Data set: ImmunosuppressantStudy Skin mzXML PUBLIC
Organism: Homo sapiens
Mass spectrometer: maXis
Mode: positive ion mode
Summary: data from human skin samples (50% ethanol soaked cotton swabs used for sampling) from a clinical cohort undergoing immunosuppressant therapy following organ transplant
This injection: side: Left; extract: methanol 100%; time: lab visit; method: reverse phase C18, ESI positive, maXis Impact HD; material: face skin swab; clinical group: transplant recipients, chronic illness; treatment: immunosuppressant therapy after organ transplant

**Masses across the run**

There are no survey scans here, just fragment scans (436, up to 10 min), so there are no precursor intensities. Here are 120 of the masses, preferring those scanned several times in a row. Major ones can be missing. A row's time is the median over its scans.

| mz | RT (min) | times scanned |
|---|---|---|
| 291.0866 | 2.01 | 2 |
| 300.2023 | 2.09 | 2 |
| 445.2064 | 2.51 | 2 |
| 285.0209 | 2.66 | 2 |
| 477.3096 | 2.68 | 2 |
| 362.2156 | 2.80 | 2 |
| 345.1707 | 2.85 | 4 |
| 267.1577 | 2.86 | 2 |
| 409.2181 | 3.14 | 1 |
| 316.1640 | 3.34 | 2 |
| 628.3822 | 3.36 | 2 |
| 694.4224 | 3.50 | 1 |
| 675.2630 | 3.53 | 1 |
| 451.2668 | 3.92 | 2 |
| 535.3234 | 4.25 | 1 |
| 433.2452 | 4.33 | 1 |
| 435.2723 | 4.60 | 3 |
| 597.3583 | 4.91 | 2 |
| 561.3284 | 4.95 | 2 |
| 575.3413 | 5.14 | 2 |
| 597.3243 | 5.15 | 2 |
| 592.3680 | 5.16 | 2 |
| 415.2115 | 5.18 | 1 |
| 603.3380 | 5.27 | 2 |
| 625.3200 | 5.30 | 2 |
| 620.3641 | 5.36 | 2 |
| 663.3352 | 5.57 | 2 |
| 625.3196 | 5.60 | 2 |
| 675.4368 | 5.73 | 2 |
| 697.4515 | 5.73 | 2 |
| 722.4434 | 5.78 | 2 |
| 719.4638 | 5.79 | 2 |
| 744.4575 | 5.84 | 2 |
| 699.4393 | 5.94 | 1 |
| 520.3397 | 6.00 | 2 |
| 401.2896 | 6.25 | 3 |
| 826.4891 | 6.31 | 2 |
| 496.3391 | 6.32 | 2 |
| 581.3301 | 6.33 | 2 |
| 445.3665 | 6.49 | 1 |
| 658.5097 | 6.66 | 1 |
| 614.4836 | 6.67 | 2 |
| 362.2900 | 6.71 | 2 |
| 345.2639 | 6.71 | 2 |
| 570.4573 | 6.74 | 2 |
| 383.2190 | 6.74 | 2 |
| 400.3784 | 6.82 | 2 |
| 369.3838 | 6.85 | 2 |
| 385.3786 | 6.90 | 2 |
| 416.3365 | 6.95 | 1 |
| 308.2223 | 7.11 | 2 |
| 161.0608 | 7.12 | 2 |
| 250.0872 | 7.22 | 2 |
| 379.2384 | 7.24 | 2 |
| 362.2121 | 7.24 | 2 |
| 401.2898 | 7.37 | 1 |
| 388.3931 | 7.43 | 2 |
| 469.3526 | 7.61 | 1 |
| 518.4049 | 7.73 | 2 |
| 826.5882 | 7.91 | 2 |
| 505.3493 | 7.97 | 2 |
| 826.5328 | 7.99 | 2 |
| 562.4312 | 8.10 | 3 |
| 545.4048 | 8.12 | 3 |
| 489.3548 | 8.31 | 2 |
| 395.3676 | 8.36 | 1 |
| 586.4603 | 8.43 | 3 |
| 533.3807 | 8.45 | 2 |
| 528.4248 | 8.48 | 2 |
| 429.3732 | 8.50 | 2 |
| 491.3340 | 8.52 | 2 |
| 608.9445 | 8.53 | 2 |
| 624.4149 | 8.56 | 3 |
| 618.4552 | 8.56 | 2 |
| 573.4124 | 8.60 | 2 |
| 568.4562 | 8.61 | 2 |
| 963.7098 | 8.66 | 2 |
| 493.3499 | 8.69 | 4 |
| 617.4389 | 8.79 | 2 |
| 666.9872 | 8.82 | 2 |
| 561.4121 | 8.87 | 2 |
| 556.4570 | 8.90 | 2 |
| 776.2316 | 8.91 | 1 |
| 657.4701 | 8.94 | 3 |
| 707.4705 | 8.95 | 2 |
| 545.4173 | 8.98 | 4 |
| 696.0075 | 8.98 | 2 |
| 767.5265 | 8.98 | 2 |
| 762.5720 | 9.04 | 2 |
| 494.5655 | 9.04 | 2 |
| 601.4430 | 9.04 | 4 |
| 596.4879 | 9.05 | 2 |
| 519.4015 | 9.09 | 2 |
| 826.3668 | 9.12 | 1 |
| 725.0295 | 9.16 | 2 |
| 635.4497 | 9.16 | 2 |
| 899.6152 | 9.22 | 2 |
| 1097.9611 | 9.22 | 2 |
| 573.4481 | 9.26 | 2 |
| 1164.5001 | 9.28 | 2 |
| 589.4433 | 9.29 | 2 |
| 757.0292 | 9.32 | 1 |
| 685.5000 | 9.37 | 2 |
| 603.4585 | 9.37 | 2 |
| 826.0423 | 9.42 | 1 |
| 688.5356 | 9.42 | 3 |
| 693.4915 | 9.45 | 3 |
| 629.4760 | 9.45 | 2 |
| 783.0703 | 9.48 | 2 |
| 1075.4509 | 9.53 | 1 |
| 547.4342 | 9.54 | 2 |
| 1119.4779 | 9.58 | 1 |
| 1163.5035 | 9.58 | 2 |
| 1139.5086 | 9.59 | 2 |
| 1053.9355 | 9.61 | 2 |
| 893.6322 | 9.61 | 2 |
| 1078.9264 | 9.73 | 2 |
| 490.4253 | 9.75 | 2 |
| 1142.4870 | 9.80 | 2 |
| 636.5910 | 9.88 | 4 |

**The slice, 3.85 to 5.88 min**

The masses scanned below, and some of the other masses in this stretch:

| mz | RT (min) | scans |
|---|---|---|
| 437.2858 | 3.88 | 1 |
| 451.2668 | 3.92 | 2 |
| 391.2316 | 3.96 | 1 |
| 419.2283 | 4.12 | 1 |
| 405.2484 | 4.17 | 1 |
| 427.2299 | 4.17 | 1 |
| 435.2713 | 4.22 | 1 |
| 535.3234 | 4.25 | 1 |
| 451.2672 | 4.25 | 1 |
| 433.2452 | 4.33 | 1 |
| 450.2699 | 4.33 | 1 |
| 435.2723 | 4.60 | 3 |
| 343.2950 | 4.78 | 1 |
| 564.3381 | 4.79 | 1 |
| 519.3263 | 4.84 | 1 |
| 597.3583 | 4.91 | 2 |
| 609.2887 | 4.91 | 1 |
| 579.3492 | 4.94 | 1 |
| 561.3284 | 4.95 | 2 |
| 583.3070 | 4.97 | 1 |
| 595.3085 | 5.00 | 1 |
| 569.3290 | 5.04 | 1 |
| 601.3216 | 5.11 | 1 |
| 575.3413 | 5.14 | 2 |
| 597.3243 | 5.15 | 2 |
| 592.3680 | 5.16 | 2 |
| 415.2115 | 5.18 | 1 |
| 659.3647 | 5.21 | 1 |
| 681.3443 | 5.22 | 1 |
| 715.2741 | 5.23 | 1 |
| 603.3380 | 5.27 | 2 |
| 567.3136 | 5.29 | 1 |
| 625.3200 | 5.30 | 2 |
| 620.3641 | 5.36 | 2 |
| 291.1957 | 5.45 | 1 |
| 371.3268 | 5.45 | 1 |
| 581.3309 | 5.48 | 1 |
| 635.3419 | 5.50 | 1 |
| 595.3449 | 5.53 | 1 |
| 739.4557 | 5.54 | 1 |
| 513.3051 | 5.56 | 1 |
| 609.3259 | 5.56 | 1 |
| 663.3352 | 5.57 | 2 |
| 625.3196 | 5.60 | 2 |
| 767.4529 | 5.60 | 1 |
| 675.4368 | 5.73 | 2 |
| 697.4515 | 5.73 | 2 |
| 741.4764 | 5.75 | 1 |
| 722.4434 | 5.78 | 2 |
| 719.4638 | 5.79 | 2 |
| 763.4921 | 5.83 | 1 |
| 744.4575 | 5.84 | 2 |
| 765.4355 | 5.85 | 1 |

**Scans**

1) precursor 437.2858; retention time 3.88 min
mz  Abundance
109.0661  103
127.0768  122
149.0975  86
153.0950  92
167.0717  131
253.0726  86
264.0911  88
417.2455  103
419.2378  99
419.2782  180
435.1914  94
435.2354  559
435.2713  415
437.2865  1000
Mass differences fit H2O to 419.2782. Small ions: 149.0975 C10H13O+, 127.0768 C7H11O2+, 109.0661 C7H9O+. No formula scored well. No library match.

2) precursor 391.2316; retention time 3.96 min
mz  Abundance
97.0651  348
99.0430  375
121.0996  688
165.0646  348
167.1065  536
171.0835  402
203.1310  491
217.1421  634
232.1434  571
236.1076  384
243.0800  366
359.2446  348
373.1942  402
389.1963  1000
Best ion formula, uncertain: C20H33F2O5+. A better scan would help confirm this.

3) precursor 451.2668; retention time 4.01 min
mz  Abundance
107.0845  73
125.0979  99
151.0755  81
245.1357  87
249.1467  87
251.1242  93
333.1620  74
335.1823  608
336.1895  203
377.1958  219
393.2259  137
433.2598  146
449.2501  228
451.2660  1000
Mass differences fit H2O to 433.2598. Best ion formula, uncertain: C23H40NaO7+. Estimated probability 0.54.

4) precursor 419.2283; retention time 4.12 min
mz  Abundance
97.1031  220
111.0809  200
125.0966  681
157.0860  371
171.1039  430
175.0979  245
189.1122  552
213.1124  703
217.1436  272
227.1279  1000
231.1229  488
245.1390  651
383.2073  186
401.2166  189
Mass differences fit 2 H2O to 383.2073. Peaks explained: 227.1279 C12H19O4+, 213.1124 C11H17O4+. Best ion formula, uncertain: C20H35O9+.

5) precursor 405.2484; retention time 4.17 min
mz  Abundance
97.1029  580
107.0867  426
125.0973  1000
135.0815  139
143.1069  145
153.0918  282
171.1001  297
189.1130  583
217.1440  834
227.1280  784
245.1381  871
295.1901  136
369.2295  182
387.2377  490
Mass differences fit 2 H2O to 369.2295. Fragment formulas: 245.1381 C12H21O5+, 125.0973 C8H13O+. Best ion formula, uncertain: C20H37O8+.

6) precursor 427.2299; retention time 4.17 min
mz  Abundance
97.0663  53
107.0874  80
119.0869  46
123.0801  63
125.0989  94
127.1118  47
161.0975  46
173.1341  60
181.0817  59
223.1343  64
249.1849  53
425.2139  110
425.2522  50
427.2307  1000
Best ion formula, uncertain: C20H36NaO8+. Another ion of the same compound would help confirm this. Estimated probability 0.72.

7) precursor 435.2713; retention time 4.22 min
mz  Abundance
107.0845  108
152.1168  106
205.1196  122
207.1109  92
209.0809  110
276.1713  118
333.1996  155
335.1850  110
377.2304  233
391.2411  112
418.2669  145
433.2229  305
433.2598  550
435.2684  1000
No formula scored well. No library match.

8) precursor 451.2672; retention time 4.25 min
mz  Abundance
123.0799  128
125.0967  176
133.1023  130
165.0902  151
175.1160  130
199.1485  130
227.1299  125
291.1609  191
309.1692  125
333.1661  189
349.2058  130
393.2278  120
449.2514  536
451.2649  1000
Small ions: 133.1023 C10H13+. No formula scored well. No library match.

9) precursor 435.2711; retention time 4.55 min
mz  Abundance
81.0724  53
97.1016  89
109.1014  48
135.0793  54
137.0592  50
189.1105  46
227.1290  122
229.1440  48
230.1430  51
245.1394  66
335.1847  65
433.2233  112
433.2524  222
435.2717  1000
Small ions: 109.1014 C8H13+, 97.1016 C7H13+. No formula scored well. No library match.

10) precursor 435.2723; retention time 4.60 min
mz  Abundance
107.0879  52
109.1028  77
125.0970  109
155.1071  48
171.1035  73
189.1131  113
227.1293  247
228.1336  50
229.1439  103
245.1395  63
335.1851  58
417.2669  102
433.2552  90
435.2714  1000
Small ions: 125.0970 C8H13O+. No formula scored well. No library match.

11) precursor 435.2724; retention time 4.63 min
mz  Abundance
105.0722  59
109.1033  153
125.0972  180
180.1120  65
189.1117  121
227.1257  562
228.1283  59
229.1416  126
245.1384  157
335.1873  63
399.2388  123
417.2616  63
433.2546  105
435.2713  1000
Small ions: 125.0972 C8H13O+. No formula scored well. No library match.

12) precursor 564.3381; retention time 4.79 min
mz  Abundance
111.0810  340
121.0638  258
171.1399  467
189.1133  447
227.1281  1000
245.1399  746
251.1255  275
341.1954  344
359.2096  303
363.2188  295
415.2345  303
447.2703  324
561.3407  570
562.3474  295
No formula scored well. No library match.

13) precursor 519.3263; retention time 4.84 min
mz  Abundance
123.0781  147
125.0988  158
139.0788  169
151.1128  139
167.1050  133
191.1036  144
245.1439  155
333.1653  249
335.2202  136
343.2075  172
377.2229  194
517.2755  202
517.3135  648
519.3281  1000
Small ions: 151.1128 C10H15O+. No formula scored well. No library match.

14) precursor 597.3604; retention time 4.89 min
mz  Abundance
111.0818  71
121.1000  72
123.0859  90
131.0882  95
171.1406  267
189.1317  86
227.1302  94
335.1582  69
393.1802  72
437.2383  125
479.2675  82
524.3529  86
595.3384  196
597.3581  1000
Small ions: 111.0818 C7H11O+. No formula scored well. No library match.

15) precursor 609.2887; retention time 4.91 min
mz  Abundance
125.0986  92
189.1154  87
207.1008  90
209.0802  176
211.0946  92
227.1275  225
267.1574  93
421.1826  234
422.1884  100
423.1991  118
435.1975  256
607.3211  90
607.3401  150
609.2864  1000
No formula scored well. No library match.

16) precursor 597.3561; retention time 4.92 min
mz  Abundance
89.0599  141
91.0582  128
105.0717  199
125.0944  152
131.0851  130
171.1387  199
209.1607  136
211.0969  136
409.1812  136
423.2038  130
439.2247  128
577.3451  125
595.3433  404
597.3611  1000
Small ions: 89.0599 C4H9O2+. Often a marker: 89.0599 (polyethylene glycol unit); isomers are possible. No formula scored well. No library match.

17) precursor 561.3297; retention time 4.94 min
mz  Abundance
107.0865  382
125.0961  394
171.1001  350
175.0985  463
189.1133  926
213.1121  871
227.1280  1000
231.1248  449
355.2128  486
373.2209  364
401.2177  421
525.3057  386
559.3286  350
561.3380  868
Small ions: 107.0865 C8H11+. No formula scored well. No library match.

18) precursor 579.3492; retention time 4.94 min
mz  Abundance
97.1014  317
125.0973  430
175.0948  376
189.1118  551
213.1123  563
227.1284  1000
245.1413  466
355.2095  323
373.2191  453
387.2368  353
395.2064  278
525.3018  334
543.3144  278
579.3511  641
Small ions: 125.0973 C8H13O+, 97.1014 C7H13+. No formula scored well. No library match.

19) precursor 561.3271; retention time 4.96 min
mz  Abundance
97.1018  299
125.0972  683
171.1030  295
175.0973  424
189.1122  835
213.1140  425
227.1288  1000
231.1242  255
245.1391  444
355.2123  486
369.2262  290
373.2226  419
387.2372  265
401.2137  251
Best ion formula, uncertain: C28H49O11+.

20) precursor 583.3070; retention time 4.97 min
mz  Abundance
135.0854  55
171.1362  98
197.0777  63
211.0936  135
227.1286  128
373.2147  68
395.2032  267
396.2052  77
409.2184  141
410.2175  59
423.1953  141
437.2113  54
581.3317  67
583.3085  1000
Best ion formula, uncertain: C28H48NaO11+. A better scan would help confirm this.

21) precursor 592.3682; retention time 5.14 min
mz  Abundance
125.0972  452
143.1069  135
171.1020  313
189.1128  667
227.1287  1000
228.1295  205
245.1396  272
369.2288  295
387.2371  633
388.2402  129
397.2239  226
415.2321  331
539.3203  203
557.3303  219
Ion C29H54NO11+, likely [M+NH4]+ of C29H50O11; structure open. Estimated probability 0.97.

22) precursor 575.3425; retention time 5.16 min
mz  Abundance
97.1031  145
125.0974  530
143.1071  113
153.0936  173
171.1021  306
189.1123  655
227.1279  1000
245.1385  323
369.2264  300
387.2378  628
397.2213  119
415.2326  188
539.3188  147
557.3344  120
Elutes with scan 21, and together they fit one molecule, C29H50O11, as [M+NH4]+ there and [M+H]+ here. That would make the ion C29H51O11+.

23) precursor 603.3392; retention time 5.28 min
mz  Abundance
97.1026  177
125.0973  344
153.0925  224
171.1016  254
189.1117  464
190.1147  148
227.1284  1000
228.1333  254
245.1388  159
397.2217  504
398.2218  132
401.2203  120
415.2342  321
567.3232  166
Mass differences fit 2 H2O to 567.3232. Assigned product ions: 415.2342 C21H35O8+, 397.2217 C21H33O7+, 227.1284 C12H19O4+, 171.1016 C9H15O3+, 153.0925 C9H13O2+, 125.0973 C8H13O+. Best ion formula, uncertain: C30H51O12+.

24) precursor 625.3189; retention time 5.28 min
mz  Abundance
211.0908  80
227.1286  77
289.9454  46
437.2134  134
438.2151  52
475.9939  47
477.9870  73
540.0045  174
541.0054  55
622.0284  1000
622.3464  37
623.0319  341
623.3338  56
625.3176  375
Best ion formula, uncertain: C30H50NaO12+. A better scan would help confirm this. Some main peaks are unassigned, so the spectrum may be mixed.

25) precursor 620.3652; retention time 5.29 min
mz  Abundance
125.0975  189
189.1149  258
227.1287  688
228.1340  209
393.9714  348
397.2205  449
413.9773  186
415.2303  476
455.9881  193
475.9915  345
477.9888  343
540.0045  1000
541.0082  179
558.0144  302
The ion is C30H54NO12+. A better scan would help confirm this. Some main peaks are unassigned, so the spectrum may be mixed.

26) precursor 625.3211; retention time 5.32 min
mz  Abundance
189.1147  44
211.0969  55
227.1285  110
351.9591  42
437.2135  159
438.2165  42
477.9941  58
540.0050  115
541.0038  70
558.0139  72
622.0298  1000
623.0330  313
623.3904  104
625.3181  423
Best ion formula, uncertain: C30H50NaO12+. A better scan would help confirm this. Some main peaks are unassigned, so the spectrum may be mixed.

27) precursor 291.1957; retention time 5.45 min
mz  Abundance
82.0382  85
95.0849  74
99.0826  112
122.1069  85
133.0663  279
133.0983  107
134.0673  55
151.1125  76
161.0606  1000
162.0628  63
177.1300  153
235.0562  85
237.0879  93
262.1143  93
Ion C18H27O3+, likely [M+H]+ of C18H26O3; structure open. Estimated probability 0.83. Class: Cinnamic acids and derivatives.
Chance of each structure for C18H26O3 [M+H]+:
  Octinoxate, CCCCC(CC)COC(=O)C=Cc1ccc(OC)cc1 (0.23)
  octyl 3-(4-methoxyphenyl)prop-2-enoate, CCCCCCCCOC(=O)C=Cc1ccc(OC)cc1 (0.07)
  not listed (0.70)

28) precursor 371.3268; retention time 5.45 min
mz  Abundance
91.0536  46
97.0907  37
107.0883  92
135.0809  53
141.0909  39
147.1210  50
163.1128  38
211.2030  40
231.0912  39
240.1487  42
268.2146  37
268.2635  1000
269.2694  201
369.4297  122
Fragments: 268.2635 C17H34NO+, 135.0809 C9H11O+, 91.0536 C7H7+. The ion is C21H43N2O3+. Estimated probability 0.97.

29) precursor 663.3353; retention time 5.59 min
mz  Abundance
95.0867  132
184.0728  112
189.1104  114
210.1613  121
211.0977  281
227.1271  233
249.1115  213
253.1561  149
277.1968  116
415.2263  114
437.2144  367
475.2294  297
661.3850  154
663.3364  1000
Small ions: 95.0867 C7H11+. No formula scored well. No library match.

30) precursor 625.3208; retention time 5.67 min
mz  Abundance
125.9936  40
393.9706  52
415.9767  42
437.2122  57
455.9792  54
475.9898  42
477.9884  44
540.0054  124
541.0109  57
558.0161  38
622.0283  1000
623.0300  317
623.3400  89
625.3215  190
Best ion formula, uncertain: C30H50NaO12+. A better scan would help confirm this. Some main peaks are unassigned, so the spectrum may be mixed.

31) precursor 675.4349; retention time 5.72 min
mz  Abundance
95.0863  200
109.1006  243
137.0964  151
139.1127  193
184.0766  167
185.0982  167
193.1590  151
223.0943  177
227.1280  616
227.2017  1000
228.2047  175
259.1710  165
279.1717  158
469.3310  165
Small ions: 139.1127 C9H15O+, 95.0863 C7H11+. No formula scored well. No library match.

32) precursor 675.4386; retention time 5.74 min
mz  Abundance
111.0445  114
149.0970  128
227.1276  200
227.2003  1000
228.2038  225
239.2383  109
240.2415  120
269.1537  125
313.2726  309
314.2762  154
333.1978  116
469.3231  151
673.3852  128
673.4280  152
No formula scored well. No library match.

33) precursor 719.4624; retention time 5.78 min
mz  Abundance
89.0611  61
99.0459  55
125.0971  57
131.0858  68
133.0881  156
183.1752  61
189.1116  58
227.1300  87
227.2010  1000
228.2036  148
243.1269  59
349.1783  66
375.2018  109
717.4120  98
Small ions: 131.0858 C10H11+, 125.0971 C8H13O+, 89.0611 C4H9O2+. No formula scored well. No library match.

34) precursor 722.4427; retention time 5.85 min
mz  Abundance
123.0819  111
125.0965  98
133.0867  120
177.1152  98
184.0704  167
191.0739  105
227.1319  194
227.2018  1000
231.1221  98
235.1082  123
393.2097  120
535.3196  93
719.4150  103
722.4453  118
Small ions: 123.0819 C8H11O+. No formula scored well. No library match.

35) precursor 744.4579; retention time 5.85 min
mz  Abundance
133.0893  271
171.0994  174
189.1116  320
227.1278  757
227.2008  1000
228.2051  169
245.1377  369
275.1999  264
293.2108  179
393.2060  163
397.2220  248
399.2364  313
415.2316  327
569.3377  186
No formula scored well. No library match.

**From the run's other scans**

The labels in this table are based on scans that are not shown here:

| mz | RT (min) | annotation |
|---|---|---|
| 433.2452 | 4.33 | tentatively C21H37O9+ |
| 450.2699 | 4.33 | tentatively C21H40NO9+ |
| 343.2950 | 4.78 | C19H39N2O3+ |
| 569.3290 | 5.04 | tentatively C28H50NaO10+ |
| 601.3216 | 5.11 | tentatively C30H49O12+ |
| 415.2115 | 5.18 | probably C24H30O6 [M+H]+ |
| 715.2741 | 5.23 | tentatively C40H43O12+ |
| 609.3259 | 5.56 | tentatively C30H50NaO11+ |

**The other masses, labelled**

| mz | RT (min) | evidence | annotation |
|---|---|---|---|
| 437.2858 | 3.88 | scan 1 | unknown |
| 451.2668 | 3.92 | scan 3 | tentatively C23H40NaO7+ |
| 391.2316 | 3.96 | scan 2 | tentatively C20H33F2O5+ |
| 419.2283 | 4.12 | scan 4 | tentatively C20H35O9+ |
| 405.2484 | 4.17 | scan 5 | tentatively C20H37O8+ |
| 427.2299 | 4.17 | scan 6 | tentatively C20H36NaO8+ |
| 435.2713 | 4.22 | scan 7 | unknown |
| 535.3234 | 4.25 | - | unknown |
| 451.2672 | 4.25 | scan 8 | unknown |
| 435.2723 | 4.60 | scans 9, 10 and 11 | unknown |
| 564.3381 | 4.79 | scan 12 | unknown |
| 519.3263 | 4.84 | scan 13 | unknown |
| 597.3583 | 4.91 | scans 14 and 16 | unknown |
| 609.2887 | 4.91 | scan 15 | unknown |
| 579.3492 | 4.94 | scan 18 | unknown |
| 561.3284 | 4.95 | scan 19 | tentatively C28H49O11+ |
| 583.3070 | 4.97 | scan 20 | tentatively C28H48NaO11+ |
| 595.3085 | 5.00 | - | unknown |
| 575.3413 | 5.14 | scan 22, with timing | probably [M+H]+ of the molecule that gives 592.3680 (C29H50O11) |
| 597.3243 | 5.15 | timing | probably [M+Na]+ of the molecule that gives 592.3680 (C29H50O11) |
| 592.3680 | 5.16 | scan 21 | probably C29H50O11 [M+NH4]+ |
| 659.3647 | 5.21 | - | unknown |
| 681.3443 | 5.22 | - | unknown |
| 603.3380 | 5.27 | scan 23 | tentatively C30H51O12+ |
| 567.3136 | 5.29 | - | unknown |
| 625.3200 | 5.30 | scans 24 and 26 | tentatively C30H50NaO12+ (the spectrum may be mixed) |
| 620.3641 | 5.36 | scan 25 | probably C30H54NO12+ (the spectrum may be mixed) |
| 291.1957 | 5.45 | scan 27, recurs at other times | probably C18H26O3 [M+H]+ (perhaps background, or a peak's tail) |
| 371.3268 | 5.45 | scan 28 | C21H43N2O3+ |
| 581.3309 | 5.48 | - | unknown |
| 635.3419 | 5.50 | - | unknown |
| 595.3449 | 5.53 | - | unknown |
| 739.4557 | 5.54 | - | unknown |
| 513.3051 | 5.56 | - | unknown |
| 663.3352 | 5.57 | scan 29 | unknown |
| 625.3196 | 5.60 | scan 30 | tentatively C30H50NaO12+ (the spectrum may be mixed) |
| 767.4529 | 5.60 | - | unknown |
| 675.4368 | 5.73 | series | probably an ethoxylated polymer, in a series 44.026 Da apart in neutral mass |
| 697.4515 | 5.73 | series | probably an ethoxylated polymer, in a series 44.026 Da apart in neutral mass |
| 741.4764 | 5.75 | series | probably an ethoxylated polymer, in a series 44.026 Da apart in neutral mass |
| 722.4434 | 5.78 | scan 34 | unknown |
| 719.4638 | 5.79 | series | probably an ethoxylated polymer, in a series 44.026 Da apart in neutral mass |
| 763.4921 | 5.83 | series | probably an ethoxylated polymer, in a series 44.026 Da apart in neutral mass |
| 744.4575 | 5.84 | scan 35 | unknown |
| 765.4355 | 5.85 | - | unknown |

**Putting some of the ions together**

- At 5.16 min, 3 masses probably come from one molecule, C29H50O11: 592.3680 [M+NH4]+, 575.3413 [M+H]+ and 597.3243 [M+Na]+.